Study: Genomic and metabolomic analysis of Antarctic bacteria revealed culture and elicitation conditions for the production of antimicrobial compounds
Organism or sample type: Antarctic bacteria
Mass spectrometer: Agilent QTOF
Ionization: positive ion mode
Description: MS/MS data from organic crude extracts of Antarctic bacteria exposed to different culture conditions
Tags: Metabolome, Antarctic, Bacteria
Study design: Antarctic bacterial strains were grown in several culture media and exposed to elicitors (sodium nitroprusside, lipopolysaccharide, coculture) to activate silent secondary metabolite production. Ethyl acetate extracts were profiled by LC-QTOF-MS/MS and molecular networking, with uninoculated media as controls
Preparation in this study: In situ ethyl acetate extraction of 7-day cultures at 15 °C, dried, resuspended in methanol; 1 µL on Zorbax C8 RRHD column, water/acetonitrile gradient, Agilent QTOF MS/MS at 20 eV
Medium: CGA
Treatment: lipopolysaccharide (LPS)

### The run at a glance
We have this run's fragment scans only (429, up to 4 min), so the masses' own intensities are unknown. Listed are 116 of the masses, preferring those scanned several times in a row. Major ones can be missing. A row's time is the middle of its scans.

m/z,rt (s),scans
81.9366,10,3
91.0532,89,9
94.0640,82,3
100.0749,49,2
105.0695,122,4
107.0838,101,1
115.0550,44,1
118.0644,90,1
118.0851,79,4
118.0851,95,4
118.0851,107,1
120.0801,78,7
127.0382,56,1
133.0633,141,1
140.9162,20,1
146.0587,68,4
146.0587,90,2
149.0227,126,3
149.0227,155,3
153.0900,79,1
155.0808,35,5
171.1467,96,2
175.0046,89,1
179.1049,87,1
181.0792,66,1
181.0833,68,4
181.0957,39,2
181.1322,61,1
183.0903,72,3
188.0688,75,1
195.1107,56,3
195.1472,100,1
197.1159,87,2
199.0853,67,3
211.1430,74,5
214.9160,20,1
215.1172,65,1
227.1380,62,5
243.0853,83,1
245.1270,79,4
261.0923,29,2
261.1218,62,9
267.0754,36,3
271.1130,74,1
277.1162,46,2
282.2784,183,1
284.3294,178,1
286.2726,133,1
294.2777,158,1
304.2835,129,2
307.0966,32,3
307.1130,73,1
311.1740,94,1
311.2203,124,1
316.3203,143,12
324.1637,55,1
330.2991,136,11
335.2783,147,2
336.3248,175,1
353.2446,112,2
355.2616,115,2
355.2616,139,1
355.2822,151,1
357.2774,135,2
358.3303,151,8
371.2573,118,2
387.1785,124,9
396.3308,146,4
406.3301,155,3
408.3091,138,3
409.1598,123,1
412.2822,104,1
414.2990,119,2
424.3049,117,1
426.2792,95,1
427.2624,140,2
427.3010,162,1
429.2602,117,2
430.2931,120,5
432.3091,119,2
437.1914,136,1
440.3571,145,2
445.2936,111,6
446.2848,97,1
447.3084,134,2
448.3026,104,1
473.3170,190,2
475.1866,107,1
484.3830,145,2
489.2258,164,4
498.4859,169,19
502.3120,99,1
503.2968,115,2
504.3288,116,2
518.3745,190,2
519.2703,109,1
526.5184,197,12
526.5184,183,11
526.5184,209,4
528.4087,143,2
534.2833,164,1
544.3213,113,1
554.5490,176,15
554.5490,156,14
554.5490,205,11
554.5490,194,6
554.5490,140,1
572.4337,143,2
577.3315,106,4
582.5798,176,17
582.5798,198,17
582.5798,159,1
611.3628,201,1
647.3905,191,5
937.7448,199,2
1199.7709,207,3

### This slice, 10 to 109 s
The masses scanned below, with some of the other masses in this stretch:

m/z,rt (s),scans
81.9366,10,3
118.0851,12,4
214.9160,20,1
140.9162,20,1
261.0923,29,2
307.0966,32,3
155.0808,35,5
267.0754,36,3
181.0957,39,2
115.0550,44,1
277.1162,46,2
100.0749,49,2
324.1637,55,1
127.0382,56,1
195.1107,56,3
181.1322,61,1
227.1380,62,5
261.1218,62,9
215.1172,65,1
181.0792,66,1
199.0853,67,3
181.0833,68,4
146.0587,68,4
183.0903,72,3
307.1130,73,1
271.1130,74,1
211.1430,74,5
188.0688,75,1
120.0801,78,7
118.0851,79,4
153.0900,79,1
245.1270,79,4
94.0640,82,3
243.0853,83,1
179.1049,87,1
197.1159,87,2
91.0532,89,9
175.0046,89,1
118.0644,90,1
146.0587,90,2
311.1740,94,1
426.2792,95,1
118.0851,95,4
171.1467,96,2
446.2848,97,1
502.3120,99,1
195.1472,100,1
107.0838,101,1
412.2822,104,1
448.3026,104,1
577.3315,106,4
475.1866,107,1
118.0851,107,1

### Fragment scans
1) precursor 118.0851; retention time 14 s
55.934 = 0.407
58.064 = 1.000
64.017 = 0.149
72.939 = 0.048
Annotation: Composition C5H12NO2+; not identified further. Confidence 0.93.
Assigned peaks:
m/z 58.064 C3H8N+

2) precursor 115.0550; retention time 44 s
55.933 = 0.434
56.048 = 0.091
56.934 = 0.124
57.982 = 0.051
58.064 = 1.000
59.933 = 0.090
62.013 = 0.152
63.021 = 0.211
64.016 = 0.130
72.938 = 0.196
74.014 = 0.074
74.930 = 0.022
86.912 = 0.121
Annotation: No confident formula. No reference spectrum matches.

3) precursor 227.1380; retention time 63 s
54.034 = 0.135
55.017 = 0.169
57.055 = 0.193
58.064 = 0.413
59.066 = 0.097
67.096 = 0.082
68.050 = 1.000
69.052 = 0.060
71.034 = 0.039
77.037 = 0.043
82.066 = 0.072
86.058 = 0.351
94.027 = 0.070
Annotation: Likely formula C11H18N2O3 ([M+H]+, ion C11H19N2O3+). Confidence 0.93.
Assigned peaks:
m/z 82.066 C5H8N+
m/z 77.037 C6H5+
m/z 68.050 C4H6N+
m/z 58.064 C3H8N+
m/z 55.017 C3H3O+
m/z 54.034 C3H4N+
Possible structures for C11H18N2O3 [M+H]+ (probability):
CC(C)CC1NC(=O)C2C(O)CCN2C1=O 0.10
cyclo(L-Leu-L-4-Hyp), CC(C)CC1NC(=O)C2CC(O)CN2C1=O 0.09
CCC(C)C1NC(=O)C2C(O)CCN2C1=O 0.06
CCC(C)C1NC(=O)C2CC(O)CN2C1=O 0.04
none of these 0.71

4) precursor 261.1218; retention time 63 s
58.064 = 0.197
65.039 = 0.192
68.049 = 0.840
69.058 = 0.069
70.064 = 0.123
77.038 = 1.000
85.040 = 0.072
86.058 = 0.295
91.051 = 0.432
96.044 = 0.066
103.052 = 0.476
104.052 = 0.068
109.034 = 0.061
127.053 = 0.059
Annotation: Likely formula C14H16N2O3 ([M+H]+, ion C14H17N2O3+). Confidence 0.98. Likely class: Carboxylic acids and derivatives.
Assigned peaks:
m/z 127.053 C10H7+
m/z 96.044 C5H6NO+
m/z 91.051 C2H7N2O2+
m/z 85.040 C3H5N2O+
m/z 77.038 C6H5+
m/z 70.064 C4H8N+
m/z 68.049 C4H6N+
m/z 65.039 C5H5+
m/z 58.064 C3H8N+
Possible structures for C14H16N2O3 [M+H]+ (probability):
cyclo(Phe-4-Hyp), O=C1C(Cc2ccccc2)N=C(O)C2CC(O)CN12 0.34
cyclo(-L-Phe-D-6-Hyp), O=C1C(Cc2ccccc2)N=C(O)C2(O)CCCN12 0.07
CC12CCC(=O)N1C(Cc1ccccc1)C(=O)N2O 0.06
O=C1NC(Cc2ccccc2)C(=O)N2CCC(O)C12 0.05
none of these 0.48

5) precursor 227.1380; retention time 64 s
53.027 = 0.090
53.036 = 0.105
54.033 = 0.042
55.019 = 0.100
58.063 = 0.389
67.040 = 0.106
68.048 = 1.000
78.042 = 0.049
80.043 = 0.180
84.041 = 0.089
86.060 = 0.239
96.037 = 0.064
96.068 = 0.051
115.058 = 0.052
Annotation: Likely formula C11H18N2O3 ([M+H]+, ion C11H19N2O3+). Confidence 0.93.
Assigned peaks:
m/z 86.060 C4H8NO+
m/z 68.048 C4H6N+
m/z 58.063 C3H8N+
m/z 55.019 C3H3O+
Possible structures for C11H18N2O3 [M+H]+ (probability):
cyclo(L-Leu-L-4-Hyp), CC(C)CC1NC(=O)C2CC(O)CN2C1=O 0.08
CC(C)CC1NC(=O)C2C(O)CCN2C1=O 0.04
none of these 0.88

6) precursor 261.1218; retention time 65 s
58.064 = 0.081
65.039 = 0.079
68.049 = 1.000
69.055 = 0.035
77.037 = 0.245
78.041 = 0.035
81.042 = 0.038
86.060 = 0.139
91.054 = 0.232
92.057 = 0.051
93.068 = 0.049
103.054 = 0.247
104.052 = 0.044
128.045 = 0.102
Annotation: Likely formula C14H16N2O3 ([M+H]+, ion C14H17N2O3+). Confidence 0.98.
Assigned peaks:
m/z 103.054 C8H7+
m/z 93.068 C7H9+
m/z 91.054 C7H7+
m/z 86.060 C4H8NO+
m/z 77.037 C6H5+
m/z 68.049 C4H6N+
m/z 65.039 C5H5+
m/z 58.064 C3H8N+
Possible structures for C14H16N2O3 [M+H]+ (probability):
cyclo(Phe-4-Hyp), O=C1C(Cc2ccccc2)N=C(O)C2CC(O)CN12 0.33
cyclo(-L-Phe-D-6-Hyp), O=C1C(Cc2ccccc2)N=C(O)C2(O)CCCN12 0.07
CC12CCC(=O)N1C(Cc1ccccc1)C(=O)N2O 0.06
O=C1NC(Cc2ccccc2)C(=O)N2CCC(O)C12 0.05
none of these 0.49

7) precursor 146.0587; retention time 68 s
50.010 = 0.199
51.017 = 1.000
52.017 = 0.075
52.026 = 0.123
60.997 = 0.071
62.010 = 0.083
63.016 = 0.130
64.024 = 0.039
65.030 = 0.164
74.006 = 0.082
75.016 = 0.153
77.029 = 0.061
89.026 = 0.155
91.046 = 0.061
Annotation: Composition C9H8NO+; not identified further. Much of the strong signal is not assigned to this ion.

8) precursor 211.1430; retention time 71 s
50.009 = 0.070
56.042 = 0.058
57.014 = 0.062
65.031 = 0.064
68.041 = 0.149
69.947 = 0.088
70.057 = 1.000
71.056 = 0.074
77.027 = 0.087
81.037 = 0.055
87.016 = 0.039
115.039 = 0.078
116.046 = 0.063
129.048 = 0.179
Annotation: Ion formula probably C11H19N2O2+. A better scan would help confirm this. Much of the strong signal is not assigned to this ion.

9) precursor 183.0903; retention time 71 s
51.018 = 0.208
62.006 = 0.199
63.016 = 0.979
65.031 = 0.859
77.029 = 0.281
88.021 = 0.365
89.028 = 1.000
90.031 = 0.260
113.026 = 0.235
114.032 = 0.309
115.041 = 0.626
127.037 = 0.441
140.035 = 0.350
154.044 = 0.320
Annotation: Ion formula probably C12H11N2+. A better scan would help confirm this. Much of the strong signal is not assigned to this ion.

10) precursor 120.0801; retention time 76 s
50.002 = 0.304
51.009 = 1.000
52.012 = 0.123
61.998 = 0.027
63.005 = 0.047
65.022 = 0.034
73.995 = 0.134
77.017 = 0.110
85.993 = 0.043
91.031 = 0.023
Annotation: Composition C8H10N+; not identified further. Confidence 0.99.
Assigned peaks:
m/z 50.002 C3N+

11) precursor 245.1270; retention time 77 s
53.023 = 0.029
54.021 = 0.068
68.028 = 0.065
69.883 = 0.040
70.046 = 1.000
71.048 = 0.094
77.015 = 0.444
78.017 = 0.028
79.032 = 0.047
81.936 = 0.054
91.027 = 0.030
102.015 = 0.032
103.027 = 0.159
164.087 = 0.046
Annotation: Ion formula probably C14H17N2O2+. A better scan would help confirm this. Much of the strong signal is not assigned to this ion.

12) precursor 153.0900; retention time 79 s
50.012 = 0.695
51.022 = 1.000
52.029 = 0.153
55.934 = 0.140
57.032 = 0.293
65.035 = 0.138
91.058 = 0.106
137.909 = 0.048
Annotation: Composition C9H13O2+; not identified further. A better scan would help confirm this. Confidence 0.93.
Assigned peaks:
m/z 57.032 C3H5O+
m/z 51.022 C4H3+

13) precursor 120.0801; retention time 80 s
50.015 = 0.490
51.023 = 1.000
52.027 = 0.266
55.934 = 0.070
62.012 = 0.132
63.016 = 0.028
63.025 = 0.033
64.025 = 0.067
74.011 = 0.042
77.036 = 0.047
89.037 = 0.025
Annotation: Composition C8H10N+; not identified further. A better scan would help confirm this. Confidence 0.93.
Assigned peaks:
m/z 51.023 C4H3+

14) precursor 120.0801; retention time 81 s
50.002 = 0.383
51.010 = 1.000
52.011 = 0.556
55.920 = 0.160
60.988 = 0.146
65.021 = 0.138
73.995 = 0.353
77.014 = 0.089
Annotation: Composition C8H10N+; not identified further. Confidence 0.99.
Assigned peaks:
m/z 50.002 C3N+

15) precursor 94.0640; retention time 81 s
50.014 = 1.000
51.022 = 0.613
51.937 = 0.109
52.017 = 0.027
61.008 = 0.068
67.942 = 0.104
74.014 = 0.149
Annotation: Composition C6H8N+; not identified further. Confidence 0.99. Likely class: Benzene and substituted derivatives.
Assigned peaks:
m/z 51.022 C4H3+

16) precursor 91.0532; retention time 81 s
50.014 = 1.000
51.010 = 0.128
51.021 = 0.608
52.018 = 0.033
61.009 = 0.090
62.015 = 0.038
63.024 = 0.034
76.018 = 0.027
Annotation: Ion formula probably C7H7+. Confidence 0.79.
Assigned peaks:
m/z 51.021 C4H3+

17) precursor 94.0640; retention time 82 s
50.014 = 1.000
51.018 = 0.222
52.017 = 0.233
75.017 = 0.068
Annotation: Composition C6H8N+; not identified further. Confidence 0.99. Likely class: Benzene and substituted derivatives.

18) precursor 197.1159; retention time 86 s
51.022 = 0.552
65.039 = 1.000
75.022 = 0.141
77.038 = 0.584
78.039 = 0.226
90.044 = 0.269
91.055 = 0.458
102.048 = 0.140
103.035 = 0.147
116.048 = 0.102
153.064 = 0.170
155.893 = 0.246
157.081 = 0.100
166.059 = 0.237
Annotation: Likely formula C11H16O3 ([M+H]+, ion C11H17O3+). A better scan would help confirm this. Confidence 0.74.
Assigned peaks:
m/z 91.055 C7H7+
m/z 77.038 C6H5+
m/z 65.039 C5H5+
m/z 51.022 C4H3+

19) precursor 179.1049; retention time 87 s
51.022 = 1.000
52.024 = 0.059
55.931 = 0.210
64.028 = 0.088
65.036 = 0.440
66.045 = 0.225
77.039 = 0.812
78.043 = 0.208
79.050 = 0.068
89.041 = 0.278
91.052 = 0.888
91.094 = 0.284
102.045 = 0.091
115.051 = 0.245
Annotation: Composition C11H15O2+; not identified further. A better scan would help confirm this. Much of the strong signal is not assigned to this ion.

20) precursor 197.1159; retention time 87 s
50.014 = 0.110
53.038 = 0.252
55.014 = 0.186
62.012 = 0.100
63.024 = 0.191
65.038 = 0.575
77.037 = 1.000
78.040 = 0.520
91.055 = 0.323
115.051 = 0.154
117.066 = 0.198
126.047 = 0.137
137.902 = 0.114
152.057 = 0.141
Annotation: Likely formula C11H16O3 ([M+H]+, ion C11H17O3+). Confidence 0.91.
Assigned peaks:
m/z 91.055 C7H7+
m/z 77.037 C6H5+
m/z 65.038 C5H5+
m/z 63.024 C5H3+
m/z 53.038 C4H5+

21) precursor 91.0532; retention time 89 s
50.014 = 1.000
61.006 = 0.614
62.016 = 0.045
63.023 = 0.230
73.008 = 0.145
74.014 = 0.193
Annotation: Ion formula probably C7H7+. Confidence 0.83.
Assigned peaks:
m/z 63.023 C5H3+

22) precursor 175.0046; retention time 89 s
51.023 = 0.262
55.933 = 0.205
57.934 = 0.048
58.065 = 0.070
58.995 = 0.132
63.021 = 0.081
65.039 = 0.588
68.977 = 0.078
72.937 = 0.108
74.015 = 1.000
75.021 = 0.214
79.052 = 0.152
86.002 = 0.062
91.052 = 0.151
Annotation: Small ions: 65.039 C5H5+, 51.023 C4H3+. Ranked ion formulas (unconfirmed): C6H7O4S+ 0.28. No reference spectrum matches.

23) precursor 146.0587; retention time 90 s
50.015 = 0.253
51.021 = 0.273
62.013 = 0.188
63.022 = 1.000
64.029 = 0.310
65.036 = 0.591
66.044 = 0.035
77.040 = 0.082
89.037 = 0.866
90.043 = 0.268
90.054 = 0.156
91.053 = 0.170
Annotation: Composition C9H8NO+; not identified further. Confidence 1.00. Likely class: Indoles and derivatives.
Assigned peaks:
m/z 91.053 C7H7+
m/z 89.037 C7H5+
m/z 77.040 C6H5+
m/z 63.022 C5H3+

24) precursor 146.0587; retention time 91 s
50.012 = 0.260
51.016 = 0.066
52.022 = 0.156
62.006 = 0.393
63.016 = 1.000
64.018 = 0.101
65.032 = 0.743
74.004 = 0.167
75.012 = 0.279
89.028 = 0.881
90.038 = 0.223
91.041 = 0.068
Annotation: Composition C9H8NO+; not identified further. A better scan would help confirm this. Much of the strong signal is not assigned to this ion.

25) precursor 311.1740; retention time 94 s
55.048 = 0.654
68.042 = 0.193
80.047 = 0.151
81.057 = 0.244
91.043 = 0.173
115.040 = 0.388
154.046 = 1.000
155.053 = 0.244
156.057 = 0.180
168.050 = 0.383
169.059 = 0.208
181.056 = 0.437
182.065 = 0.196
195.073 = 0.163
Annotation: Ion formula probably C19H23N2O2+. A better scan would help confirm this. Much of the strong signal is not assigned to this ion.

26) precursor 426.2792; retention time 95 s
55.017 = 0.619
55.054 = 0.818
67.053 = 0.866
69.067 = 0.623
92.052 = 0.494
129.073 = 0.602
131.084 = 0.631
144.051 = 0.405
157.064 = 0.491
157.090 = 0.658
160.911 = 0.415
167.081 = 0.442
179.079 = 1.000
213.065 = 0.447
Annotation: Small ions: 55.054 C4H7+, 55.017 C3H3O+. No confident formula. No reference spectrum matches.

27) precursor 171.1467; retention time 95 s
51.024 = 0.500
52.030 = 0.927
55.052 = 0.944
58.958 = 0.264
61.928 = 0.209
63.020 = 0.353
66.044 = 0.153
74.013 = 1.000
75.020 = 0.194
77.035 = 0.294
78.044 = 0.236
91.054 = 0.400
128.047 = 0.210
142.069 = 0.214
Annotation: Ion formula probably C9H19N2O+. A better scan would help confirm this. Much of the strong signal is not assigned to this ion.

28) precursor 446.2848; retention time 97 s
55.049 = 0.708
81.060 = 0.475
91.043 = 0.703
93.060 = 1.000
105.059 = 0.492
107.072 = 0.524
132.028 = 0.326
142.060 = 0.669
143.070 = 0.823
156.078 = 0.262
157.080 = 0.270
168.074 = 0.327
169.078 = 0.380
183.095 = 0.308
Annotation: Ion formula probably C26H40NO5+. A better scan would help confirm this. Much of the strong signal is not assigned to this ion.

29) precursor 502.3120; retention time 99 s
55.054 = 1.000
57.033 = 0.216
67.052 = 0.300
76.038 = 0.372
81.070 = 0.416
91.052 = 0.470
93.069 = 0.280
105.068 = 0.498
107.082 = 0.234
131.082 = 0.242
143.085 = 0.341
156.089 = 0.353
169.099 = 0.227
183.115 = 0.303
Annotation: Ion formula probably C29H44NO6+. A better scan would help confirm this. Confidence 0.75.
Assigned peaks:
m/z 183.115 C14H15+
m/z 143.085 C11H11+
m/z 93.069 C7H9+
m/z 81.070 C6H9+
m/z 76.038 C2H6NO2+
m/z 57.033 C3H5O+
m/z 55.054 C4H7+

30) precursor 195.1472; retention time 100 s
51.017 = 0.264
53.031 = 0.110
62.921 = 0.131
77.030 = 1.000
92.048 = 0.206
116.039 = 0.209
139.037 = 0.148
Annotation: Ion formula probably C11H19N2O+. A better scan would help confirm this. Much of the strong signal is not assigned to this ion.

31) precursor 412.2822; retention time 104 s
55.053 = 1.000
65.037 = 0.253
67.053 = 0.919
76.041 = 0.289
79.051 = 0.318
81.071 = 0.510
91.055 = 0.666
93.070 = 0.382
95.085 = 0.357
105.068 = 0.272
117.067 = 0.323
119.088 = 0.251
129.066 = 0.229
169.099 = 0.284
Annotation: Ion formula probably C26H38NO3+. This ion alone may not settle the call. Confidence 0.68.
Assigned peaks:
m/z 169.099 C13H13+
m/z 95.085 C7H11+
m/z 93.070 C7H9+
m/z 91.055 C7H7+
m/z 81.071 C6H9+
m/z 67.053 C5H7+
m/z 65.037 C5H5+
m/z 55.053 C4H7+

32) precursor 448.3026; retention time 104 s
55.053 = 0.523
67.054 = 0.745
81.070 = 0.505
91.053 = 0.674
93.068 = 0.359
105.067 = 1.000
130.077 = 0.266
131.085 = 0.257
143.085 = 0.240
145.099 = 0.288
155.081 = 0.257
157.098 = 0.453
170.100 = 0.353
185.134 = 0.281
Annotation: Likely formula C26H41NO5 ([M+H]+, ion C26H42NO5+). Confidence 0.78. Likely class: Steroids and steroid derivatives.
Assigned peaks:
m/z 143.085 C11H11+
m/z 131.085 C10H11+
m/z 91.053 C7H7+
m/z 81.070 C6H9+
m/z 67.054 C5H7+
m/z 55.053 C4H7+

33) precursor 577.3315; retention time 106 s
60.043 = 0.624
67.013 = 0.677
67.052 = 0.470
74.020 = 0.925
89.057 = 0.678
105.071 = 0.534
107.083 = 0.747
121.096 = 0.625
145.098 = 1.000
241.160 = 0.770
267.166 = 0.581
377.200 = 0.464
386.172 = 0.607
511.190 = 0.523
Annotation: Small ions: 60.043 C2H6NO+. No confident formula. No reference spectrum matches.

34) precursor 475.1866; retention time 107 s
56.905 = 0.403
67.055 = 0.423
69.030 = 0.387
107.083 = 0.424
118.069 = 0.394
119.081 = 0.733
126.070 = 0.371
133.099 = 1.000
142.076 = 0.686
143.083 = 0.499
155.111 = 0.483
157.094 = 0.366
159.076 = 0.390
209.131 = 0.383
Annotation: Small ions: 67.055 C5H7+. No confident formula. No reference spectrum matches.

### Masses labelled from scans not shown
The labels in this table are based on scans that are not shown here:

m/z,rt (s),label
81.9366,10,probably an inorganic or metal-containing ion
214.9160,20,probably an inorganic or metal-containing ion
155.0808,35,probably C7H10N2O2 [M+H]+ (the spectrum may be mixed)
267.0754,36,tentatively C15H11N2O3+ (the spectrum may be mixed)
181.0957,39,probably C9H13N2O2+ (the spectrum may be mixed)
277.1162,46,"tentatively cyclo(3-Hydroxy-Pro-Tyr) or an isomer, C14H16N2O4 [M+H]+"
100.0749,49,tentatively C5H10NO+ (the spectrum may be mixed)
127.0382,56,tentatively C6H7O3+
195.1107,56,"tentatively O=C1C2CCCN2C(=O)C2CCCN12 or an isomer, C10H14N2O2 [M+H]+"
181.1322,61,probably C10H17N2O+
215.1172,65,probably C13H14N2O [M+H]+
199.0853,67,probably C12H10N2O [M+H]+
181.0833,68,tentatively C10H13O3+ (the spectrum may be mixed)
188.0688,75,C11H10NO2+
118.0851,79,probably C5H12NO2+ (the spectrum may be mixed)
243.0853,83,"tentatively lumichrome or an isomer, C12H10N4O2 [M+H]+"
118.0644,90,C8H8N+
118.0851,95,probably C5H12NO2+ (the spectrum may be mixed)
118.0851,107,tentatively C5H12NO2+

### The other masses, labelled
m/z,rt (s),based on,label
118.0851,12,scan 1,C5H12NO2+
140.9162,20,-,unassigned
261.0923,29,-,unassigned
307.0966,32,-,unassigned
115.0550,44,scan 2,unassigned
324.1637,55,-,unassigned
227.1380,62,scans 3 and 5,probably C11H18N2O3 [M+H]+
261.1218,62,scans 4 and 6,probably C14H16N2O3 [M+H]+
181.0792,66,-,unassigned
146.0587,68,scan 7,probably C9H8NO+ (the spectrum may be mixed)
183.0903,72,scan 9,tentatively C12H11N2+ (the spectrum may be mixed)
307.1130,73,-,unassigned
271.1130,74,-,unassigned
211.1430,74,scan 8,tentatively C11H19N2O2+ (the spectrum may be mixed)
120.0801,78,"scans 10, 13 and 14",C8H10N+
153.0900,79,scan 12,probably C9H13O2+
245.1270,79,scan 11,tentatively C14H17N2O2+ (the spectrum may be mixed)
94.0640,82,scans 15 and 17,C6H8N+
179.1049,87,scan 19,probably C11H15O2+ (the spectrum may be mixed)
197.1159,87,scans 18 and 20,probably C11H16O3 [M+H]+
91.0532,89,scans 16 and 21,tentatively C7H7+
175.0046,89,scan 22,unassigned
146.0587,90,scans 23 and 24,C9H8NO+
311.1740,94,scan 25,tentatively C19H23N2O2+ (the spectrum may be mixed)
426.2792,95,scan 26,unassigned
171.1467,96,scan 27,tentatively C9H19N2O+ (the spectrum may be mixed)
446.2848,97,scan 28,tentatively C26H40NO5+ (the spectrum may be mixed)
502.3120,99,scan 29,tentatively C29H44NO6+
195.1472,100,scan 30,tentatively C11H19N2O+ (the spectrum may be mixed)
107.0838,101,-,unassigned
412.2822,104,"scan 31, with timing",probably [M+H-2H2O]+ of the molecule that gives 448.3026 (C26H41NO5)
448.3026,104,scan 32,probably C26H41NO5 [M+H]+
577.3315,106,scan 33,unassigned
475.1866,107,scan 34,unassigned

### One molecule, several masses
- At 104 s, 2 masses probably come from one molecule, C26H41NO5: 448.3026 [M+H]+ and 412.2822 [M+H-2H2O]+.